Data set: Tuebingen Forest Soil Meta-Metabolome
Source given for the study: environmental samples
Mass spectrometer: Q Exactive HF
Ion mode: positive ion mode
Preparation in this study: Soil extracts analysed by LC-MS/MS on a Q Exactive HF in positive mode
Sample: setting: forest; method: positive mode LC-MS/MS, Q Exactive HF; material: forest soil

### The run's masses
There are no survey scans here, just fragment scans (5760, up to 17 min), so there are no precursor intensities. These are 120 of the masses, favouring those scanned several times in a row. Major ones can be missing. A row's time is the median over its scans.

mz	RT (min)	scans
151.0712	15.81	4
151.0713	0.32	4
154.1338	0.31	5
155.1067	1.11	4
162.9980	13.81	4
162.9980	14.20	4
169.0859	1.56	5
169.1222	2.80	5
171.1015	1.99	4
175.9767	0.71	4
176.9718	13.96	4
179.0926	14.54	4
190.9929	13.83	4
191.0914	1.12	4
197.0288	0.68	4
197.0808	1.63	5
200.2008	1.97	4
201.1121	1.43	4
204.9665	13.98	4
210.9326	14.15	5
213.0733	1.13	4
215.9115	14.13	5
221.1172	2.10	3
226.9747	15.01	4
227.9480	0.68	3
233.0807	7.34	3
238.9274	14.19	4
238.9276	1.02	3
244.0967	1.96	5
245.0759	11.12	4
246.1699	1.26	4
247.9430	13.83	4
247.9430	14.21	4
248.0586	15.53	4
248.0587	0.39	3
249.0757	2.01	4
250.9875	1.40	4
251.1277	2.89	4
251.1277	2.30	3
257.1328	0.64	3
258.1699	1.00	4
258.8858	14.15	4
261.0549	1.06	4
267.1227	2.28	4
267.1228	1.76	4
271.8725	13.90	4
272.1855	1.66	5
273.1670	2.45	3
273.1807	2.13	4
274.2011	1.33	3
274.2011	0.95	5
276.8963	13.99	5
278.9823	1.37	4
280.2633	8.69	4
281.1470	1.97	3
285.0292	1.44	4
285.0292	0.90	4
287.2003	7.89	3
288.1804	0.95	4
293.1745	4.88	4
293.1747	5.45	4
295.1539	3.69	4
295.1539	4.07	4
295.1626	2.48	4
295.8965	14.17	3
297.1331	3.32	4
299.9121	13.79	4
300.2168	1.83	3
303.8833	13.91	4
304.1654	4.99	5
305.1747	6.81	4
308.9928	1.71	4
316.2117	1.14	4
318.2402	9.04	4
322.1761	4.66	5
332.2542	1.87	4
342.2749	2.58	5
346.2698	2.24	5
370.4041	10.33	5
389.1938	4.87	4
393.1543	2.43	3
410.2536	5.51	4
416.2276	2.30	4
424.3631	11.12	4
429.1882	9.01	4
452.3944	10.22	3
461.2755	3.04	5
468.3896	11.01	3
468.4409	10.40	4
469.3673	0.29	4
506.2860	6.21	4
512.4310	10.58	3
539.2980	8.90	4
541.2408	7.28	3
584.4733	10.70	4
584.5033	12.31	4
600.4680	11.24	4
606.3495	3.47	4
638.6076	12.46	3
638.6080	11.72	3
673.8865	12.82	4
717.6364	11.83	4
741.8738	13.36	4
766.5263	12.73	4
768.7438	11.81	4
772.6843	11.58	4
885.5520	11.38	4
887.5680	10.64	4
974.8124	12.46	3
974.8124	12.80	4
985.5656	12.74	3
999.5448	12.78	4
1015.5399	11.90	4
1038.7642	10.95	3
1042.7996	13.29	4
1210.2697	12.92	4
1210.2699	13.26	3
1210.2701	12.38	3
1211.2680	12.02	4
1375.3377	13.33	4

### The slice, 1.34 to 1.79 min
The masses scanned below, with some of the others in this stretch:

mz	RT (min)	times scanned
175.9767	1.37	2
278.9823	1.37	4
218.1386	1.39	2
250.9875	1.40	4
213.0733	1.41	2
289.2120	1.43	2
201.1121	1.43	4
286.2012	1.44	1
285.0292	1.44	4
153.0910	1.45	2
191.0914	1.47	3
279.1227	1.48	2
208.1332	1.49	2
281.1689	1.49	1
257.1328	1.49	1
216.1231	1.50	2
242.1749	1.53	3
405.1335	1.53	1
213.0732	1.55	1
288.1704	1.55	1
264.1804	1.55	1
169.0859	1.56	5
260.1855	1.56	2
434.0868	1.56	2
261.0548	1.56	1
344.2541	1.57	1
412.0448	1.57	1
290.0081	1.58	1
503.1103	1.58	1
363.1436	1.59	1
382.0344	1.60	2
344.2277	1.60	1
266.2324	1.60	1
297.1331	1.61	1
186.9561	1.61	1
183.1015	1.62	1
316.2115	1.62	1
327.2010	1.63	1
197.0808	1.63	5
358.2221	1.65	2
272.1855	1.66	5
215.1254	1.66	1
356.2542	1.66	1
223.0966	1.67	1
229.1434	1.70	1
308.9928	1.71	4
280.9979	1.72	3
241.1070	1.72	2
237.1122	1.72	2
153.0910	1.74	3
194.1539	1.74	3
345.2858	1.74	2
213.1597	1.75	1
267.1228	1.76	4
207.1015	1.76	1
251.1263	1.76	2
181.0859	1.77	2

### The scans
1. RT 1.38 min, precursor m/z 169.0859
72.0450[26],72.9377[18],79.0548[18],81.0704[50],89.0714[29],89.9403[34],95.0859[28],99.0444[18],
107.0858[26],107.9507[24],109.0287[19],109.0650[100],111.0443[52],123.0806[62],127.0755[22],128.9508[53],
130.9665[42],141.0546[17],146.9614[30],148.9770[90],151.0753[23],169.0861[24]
Ion formula C9H13O3+; adduct and structure open. Estimated probability 0.99.
Peak formulas, by exact mass:
79.0548 C6H7+ loss of C3H6O3
81.0704 C6H9+ loss of C3H4O3
95.0859 C7H11+ loss of C2H2O3
99.0444 C5H7O2+ loss of C4H6O
107.0858 C8H11+ loss of CH2O3
109.0287 C6H5O2+ loss of C3H8O
109.0650 C7H9O+ loss of C2H4O2
111.0443 C6H7O2+ loss of C3H6O
127.0755 C7H11O2+ loss of C2H2O
141.0546 C7H9O3+ loss of C2H4
151.0753 C9H11O2+ loss of H2O
169.0861 C9H13O3+ precursor

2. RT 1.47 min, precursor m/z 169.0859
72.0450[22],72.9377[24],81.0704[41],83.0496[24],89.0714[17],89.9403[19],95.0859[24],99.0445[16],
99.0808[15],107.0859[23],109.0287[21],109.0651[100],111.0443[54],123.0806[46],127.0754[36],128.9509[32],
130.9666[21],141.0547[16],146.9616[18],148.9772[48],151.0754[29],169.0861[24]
Ion C9H13O3+, likely [M+H]+ of C9H12O3; structure open. Estimated probability 0.77.
Peak formulas, by exact mass:
81.0704 C6H9+ loss of C3H4O3
83.0496 C5H7O+ loss of C4H6O2
95.0859 C7H11+ loss of C2H2O3
99.0445 C5H7O2+ loss of C4H6O
99.0808 C6H11O+ loss of C3H2O2
107.0859 C8H11+ loss of CH2O3
109.0287 C6H5O2+ loss of C3H8O
109.0651 C7H9O+ loss of C2H4O2
111.0443 C6H7O2+ loss of C3H6O
127.0754 C7H11O2+ loss of C2H2O
141.0547 C7H9O3+ loss of C2H4
151.0754 C9H11O2+ loss of H2O
169.0861 C9H13O3+ precursor
Structure candidates for C9H12O3 [M+H]+, most likely first:
methylhexahydrophthalic anhydride, CC12CCCCC1C(=O)OC2=O (6%)
2-(3-oxobutyl)cyclopentane-1,3-dione, CC(=O)CCC1C(=O)CCC1=O (4%)
Salinilactone E, CC(C)C(=O)C12CC1COC2=O (3%)
other (87%)

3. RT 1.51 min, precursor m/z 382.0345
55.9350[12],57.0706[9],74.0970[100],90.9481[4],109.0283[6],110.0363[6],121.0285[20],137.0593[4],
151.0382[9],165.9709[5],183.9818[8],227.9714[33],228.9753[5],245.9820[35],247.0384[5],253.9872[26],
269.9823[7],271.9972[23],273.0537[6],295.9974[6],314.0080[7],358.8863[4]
Fragments with one fitting formula: 109.0283 C6H5O2+, 74.0970 C4H12N+. No formula scored well. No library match.

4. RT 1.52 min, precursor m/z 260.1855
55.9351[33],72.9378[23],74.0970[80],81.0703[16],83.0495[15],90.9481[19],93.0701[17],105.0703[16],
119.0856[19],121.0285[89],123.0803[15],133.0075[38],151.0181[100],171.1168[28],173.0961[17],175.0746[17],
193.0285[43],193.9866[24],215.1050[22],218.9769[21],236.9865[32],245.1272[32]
Ion formula C13H26NO4+; adduct and structure open. Much of the strong signal is not assigned to this ion.

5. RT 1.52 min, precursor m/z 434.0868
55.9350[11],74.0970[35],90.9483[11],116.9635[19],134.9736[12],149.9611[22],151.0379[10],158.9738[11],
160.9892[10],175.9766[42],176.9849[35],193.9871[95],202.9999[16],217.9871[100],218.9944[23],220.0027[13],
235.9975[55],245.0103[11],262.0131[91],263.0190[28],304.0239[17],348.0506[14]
Reads as iron adduct ion (FeC16H26O10+). Estimated probability 0.83.

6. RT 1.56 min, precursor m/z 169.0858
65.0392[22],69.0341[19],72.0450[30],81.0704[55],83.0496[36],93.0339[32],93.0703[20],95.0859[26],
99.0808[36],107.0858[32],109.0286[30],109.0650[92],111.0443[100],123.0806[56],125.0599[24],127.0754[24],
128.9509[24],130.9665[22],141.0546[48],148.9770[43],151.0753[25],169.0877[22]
Ion formula C9H13O3+; adduct and structure open. Estimated probability 0.99.
Peak formulas, by exact mass:
65.0392 C5H5+
69.0341 C4H5O+
81.0704 C6H9+ loss of C3H4O3
83.0496 C5H7O+ loss of C4H6O2
93.0339 C6H5O+ loss of C3H8O2
93.0703 C7H9+ loss of C2H4O3
95.0859 C7H11+ loss of C2H2O3
99.0808 C6H11O+ loss of C3H2O2
107.0858 C8H11+ loss of CH2O3
109.0286 C6H5O2+ loss of C3H8O
109.0650 C7H9O+ loss of C2H4O2
111.0443 C6H7O2+ loss of C3H6O
125.0599 C7H9O2+ loss of C2H4O
127.0754 C7H11O2+ loss of C2H2O
141.0546 C7H9O3+ loss of C2H4
151.0753 C9H11O2+ loss of H2O
169.0877 C9H13O3+ precursor

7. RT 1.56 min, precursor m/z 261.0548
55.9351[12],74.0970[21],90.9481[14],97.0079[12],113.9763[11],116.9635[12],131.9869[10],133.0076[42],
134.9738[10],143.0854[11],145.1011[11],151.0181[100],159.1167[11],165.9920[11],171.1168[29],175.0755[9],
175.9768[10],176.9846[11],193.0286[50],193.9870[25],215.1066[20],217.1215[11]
No formula scored well. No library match.

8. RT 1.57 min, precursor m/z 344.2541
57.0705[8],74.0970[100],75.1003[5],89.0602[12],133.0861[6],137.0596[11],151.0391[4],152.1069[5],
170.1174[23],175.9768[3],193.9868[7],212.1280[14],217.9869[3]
Tentative composition C17H34N3O4+. Estimated probability 0.57.
Peak formulas, by exact mass:
57.0705 C4H9+
74.0970 C4H12N+
137.0596 C8H9O2+
152.1069 C9H14NO+
170.1174 C9H16NO2+
212.1280 C11H18NO3+

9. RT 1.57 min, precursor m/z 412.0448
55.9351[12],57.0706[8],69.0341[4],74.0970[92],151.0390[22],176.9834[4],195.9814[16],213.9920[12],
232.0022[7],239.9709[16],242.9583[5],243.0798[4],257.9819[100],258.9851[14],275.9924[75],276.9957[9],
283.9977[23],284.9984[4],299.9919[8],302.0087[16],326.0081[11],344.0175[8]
Fragments with one fitting formula: 151.0390 C8H7O3+, 74.0970 C4H12N+. No formula scored well. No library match.

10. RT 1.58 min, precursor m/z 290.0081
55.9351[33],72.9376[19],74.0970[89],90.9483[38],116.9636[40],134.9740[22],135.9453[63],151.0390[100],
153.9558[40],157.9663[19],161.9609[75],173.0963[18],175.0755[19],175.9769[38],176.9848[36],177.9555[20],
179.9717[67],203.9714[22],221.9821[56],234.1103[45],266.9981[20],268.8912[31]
Mass differences fit C5H8O4 to 157.9663. Fragments with one fitting formula: 151.0390 C8H7O3+, 74.0970 C4H12N+. No formula scored well. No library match.

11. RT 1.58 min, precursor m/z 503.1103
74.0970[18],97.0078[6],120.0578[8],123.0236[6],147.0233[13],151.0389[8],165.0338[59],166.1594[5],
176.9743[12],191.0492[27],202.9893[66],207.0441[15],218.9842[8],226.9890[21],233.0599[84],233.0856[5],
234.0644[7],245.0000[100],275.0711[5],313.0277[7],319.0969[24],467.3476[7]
Fragments with one fitting formula: 166.1594 C11H20N+, 151.0389 C8H7O3+, 74.0970 C4H12N+. No formula scored well. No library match.

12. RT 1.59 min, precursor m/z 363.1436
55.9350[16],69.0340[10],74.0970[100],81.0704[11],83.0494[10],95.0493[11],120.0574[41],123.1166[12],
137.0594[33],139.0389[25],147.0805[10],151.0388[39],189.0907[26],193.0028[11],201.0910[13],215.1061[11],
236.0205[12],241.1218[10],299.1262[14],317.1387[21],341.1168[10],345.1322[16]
Ion formula C19H23O7+; adduct and structure open. Estimated probability 0.97.
Peak formulas, by exact mass:
69.0340 C4H5O+
81.0704 C6H9+
83.0494 C5H7O+
95.0493 C6H7O+
120.0574 C8H8O+•
123.1166 C9H15+
137.0594 C8H9O2+
139.0389 C7H7O3+
151.0388 C8H7O3+
189.0907 C12H13O2+
201.0910 C13H13O2+
317.1387 C18H21O5+ loss of CH2O2

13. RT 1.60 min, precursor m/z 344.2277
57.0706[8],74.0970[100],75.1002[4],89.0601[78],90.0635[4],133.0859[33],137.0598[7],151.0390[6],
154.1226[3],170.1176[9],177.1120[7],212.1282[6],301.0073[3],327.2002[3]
Ion formula C14H34NO8+; adduct and structure open. Estimated probability 1.00.
Peak formulas, by exact mass:
57.0706 C4H9+
89.0601 C4H9O2+
137.0598 C8H9O2+
151.0390 C8H7O3+
170.1176 C9H16NO2+
177.1120 C8H17O4+
212.1282 C11H18NO3+

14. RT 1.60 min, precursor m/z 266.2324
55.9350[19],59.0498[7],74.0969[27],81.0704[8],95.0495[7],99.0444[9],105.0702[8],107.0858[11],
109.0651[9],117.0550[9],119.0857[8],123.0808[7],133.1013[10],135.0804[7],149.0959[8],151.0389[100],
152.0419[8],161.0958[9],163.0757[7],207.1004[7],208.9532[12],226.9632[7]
Fragments with one fitting formula: 74.0969 C4H12N+. No formula scored well. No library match.

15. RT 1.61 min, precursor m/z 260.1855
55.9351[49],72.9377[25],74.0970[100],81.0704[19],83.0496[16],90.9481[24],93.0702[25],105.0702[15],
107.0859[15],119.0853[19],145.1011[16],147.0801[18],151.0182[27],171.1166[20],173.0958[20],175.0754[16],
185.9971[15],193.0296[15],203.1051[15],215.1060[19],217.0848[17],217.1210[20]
Ion formula C13H26NO4+; adduct and structure open. Estimated probability 0.95.
Peak formulas, by exact mass:
81.0704 C6H9+
83.0496 C5H7O+
93.0702 C7H9+
105.0702 C8H9+
107.0859 C8H11+
119.0853 C9H11+
171.1166 C13H15+

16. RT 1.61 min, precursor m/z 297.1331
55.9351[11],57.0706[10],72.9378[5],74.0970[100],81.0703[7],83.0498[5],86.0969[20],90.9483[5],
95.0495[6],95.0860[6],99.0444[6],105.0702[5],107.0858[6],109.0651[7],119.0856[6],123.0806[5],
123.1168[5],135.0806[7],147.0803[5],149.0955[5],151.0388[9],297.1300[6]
Fragments with one fitting formula: 123.1168 C9H15+, 119.0856 C9H11+, 109.0651 C7H9O+, 107.0858 C8H11+, 105.0702 C8H9+, 99.0444 C5H7O2+, 95.0860 C7H11+, 95.0495 C6H7O+, 86.0969 C5H12N+, 81.0703 C6H9+, 74.0970 C4H12N+. No formula scored well. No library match.

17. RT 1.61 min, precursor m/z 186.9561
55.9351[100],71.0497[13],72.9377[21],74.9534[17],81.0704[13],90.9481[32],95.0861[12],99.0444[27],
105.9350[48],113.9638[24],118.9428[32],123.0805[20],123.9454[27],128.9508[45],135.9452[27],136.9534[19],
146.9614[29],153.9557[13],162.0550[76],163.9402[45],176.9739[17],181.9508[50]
Likely inorganic or metal-containing ion. Estimated probability 0.80.

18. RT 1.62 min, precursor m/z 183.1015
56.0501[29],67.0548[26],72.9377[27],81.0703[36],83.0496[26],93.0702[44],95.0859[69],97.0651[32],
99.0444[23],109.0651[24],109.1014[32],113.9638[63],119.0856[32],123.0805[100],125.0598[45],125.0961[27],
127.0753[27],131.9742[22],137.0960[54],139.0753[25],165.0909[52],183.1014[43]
Ion formula C10H15O3+; adduct and structure open. Estimated probability 0.99.
Peak formulas, by exact mass:
67.0548 C5H7+
81.0703 C6H9+
83.0496 C5H7O+
93.0702 C7H9+ loss of C3H6O3
95.0859 C7H11+ loss of C3H4O3
97.0651 C6H9O+ loss of C4H6O2
99.0444 C5H7O2+ loss of C5H8O
109.0651 C7H9O+ loss of C3H6O2
109.1014 C8H13+ loss of C2H2O3
119.0856 C9H11+ loss of CH2O2 + H2O
125.0598 C7H9O2+ loss of C3H6O
125.0961 C8H13O+ loss of C2H2O2
127.0753 C7H11O2+ loss of C3H4O
137.0960 C9H13O+ loss of CH2O2
139.0753 C8H11O2+ loss of C2H4O
165.0909 C10H13O2+ loss of H2O
183.1014 C10H15O3+ precursor

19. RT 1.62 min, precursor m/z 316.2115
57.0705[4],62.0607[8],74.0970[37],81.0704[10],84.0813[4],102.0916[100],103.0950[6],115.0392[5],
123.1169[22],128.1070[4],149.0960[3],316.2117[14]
Ion C16H30NO5+, likely [M+H]+ of C16H29NO5; structure open. Estimated probability 0.88.
Peak formulas, by exact mass:
57.0705 C4H9+
62.0607 C2H8NO+
74.0970 C4H12N+
81.0704 C6H9+
84.0813 C5H10N+
102.0916 C5H12NO+
115.0392 C5H7O3+
123.1169 C9H15+
128.1070 C7H14NO+
316.2117 C16H30NO5+ precursor
Structure candidates for C16H29NO5 [M+H]+, most likely first:
COC(=O)CCC(=O)OCCN1C(C)(C)CC(O)CC1(C)C (11%)
CC1(C)CC(OC(=O)CCCC(=O)O)CC(C)(C)N1CCO (in silico) (3%)
COC(=O)CCC(=O)OC1CC(C)(C)N(CCO)C(C)(C)C1 (in silico) (3%)
other (83%)

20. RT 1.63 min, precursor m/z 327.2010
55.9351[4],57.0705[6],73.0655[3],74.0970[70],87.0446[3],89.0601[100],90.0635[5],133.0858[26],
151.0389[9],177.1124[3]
C14H30O8, seen as [M+H]+; assigned to heptaethylene glycol, OCCOCCOCCOCCOCCOCCOCCO. Estimated probability 0.93.
Peak formulas, by exact mass:
57.0705 C4H9+
89.0601 C4H9O2+
151.0389 C8H7O3+
Structure candidates for C14H30O8 [M+H]+, most likely first:
heptaethylene glycol, OCCOCCOCCOCCOCCOCCOCCO (93%)
other (7%)

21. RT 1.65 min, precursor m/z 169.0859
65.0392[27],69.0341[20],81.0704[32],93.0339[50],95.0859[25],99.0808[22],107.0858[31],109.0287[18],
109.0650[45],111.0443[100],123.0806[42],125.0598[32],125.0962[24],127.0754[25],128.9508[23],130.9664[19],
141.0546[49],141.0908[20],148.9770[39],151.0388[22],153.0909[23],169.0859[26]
Ion formula C9H13O3+; adduct and structure open. Estimated probability 1.00.
Peak formulas, by exact mass:
65.0392 C5H5+
69.0341 C4H5O+
81.0704 C6H9+ loss of C3H4O3
93.0339 C6H5O+ loss of C3H8O2
95.0859 C7H11+ loss of C2H2O3
99.0808 C6H11O+ loss of C3H2O2
107.0858 C8H11+ loss of CH2O3
109.0287 C6H5O2+ loss of C3H8O
109.0650 C7H9O+ loss of C2H4O2
111.0443 C6H7O2+ loss of C3H6O
125.0598 C7H9O2+ loss of C2H4O
125.0962 C8H13O+ loss of CO2
127.0754 C7H11O2+ loss of C2H2O
141.0546 C7H9O3+ loss of C2H4
141.0908 C8H13O2+ loss of CO
169.0859 C9H13O3+ precursor

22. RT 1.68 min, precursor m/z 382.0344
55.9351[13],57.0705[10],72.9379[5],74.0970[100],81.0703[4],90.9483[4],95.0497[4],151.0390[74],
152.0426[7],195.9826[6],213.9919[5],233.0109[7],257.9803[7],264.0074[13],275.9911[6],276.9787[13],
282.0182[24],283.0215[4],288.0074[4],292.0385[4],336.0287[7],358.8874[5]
Fragments with one fitting formula: 151.0390 C8H7O3+, 74.0970 C4H12N+. Candidate ion formulas, none certain: C14H12N3O8S+, score 0.28. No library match.

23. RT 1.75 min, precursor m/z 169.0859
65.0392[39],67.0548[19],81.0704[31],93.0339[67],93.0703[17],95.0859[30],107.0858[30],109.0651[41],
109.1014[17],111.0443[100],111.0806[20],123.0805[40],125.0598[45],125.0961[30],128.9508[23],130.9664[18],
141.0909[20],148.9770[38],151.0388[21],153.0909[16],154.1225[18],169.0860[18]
Ion C9H13O3+, likely [M+H]+ of C9H12O3; structure open. Estimated probability 0.83.
Peak formulas, by exact mass:
65.0392 C5H5+
67.0548 C5H7+
81.0704 C6H9+ loss of C3H4O3
93.0339 C6H5O+ loss of C3H8O2
93.0703 C7H9+ loss of C2H4O3
95.0859 C7H11+ loss of C2H2O3
107.0858 C8H11+ loss of CH2O3
109.0651 C7H9O+ loss of C2H4O2
111.0443 C6H7O2+ loss of C3H6O
111.0806 C7H11O+ loss of C2H2O2
125.0598 C7H9O2+ loss of C2H4O
125.0961 C8H13O+ loss of CO2
141.0909 C8H13O2+ loss of CO
169.0860 C9H13O3+ precursor

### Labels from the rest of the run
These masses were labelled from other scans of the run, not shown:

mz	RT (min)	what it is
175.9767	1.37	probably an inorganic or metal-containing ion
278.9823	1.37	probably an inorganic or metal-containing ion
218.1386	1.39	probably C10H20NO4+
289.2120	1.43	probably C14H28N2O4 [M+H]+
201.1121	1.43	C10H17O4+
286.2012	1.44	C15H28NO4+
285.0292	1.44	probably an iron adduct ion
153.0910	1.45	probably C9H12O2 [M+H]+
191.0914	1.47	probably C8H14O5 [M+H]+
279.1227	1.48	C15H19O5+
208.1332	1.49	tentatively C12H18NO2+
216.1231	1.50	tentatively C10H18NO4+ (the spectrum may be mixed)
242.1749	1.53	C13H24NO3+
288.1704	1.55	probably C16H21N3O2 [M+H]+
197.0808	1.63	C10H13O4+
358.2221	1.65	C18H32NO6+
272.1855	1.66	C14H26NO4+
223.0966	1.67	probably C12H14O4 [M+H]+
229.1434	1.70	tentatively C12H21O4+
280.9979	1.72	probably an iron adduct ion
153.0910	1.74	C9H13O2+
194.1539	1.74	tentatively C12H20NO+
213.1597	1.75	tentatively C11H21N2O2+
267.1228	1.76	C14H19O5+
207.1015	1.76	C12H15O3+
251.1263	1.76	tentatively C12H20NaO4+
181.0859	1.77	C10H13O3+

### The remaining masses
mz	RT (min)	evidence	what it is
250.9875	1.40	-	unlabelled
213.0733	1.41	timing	probably [M+Na]+ of the molecule that gives 191.0914 (C8H14O5)
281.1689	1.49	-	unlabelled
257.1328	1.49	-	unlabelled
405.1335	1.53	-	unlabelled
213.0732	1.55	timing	probably [M+Na]+ of the molecule that gives 191.0914 (C8H14O5)
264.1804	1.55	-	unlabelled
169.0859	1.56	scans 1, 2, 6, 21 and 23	probably C9H12O3 [M+H]+
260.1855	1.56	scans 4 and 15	probably C13H26NO4+ (the spectrum may be mixed)
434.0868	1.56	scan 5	probably an iron adduct ion
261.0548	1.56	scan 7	unlabelled
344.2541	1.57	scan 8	tentatively C17H34N3O4+
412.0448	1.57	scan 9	unlabelled
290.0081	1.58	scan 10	unlabelled
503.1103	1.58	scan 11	unlabelled
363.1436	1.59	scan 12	C19H23O7+
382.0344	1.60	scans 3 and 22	unlabelled
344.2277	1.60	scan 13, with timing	probably [M+NH4]+ of the molecule that gives 327.2010 (heptaethylene glycol), usually a lab contaminant
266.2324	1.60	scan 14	unlabelled
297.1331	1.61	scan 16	unlabelled
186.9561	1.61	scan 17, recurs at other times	probably an inorganic or metal-containing ion (perhaps background, or a peak's tail)
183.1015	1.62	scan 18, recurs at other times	C10H15O3+ (perhaps background, or a peak's tail)
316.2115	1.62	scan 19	probably C16H29NO5 [M+H]+
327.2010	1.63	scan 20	heptaethylene glycol, C14H30O8 [M+H]+, usually a lab contaminant
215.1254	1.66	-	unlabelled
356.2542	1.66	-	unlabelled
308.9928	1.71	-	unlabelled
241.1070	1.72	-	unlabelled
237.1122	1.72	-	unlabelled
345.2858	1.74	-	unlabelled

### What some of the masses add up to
- At 1.47 min, 3 masses probably come from one molecule, C8H14O5: 191.0914 [M+H]+, 213.0732 [M+Na]+ and 213.0733 [M+Na]+.
- At 1.63 min, 2 masses probably come from one molecule, heptaethylene glycol (C14H30O8), usually a lab contaminant: 327.2010 [M+H]+ and 344.2277 [M+NH4]+.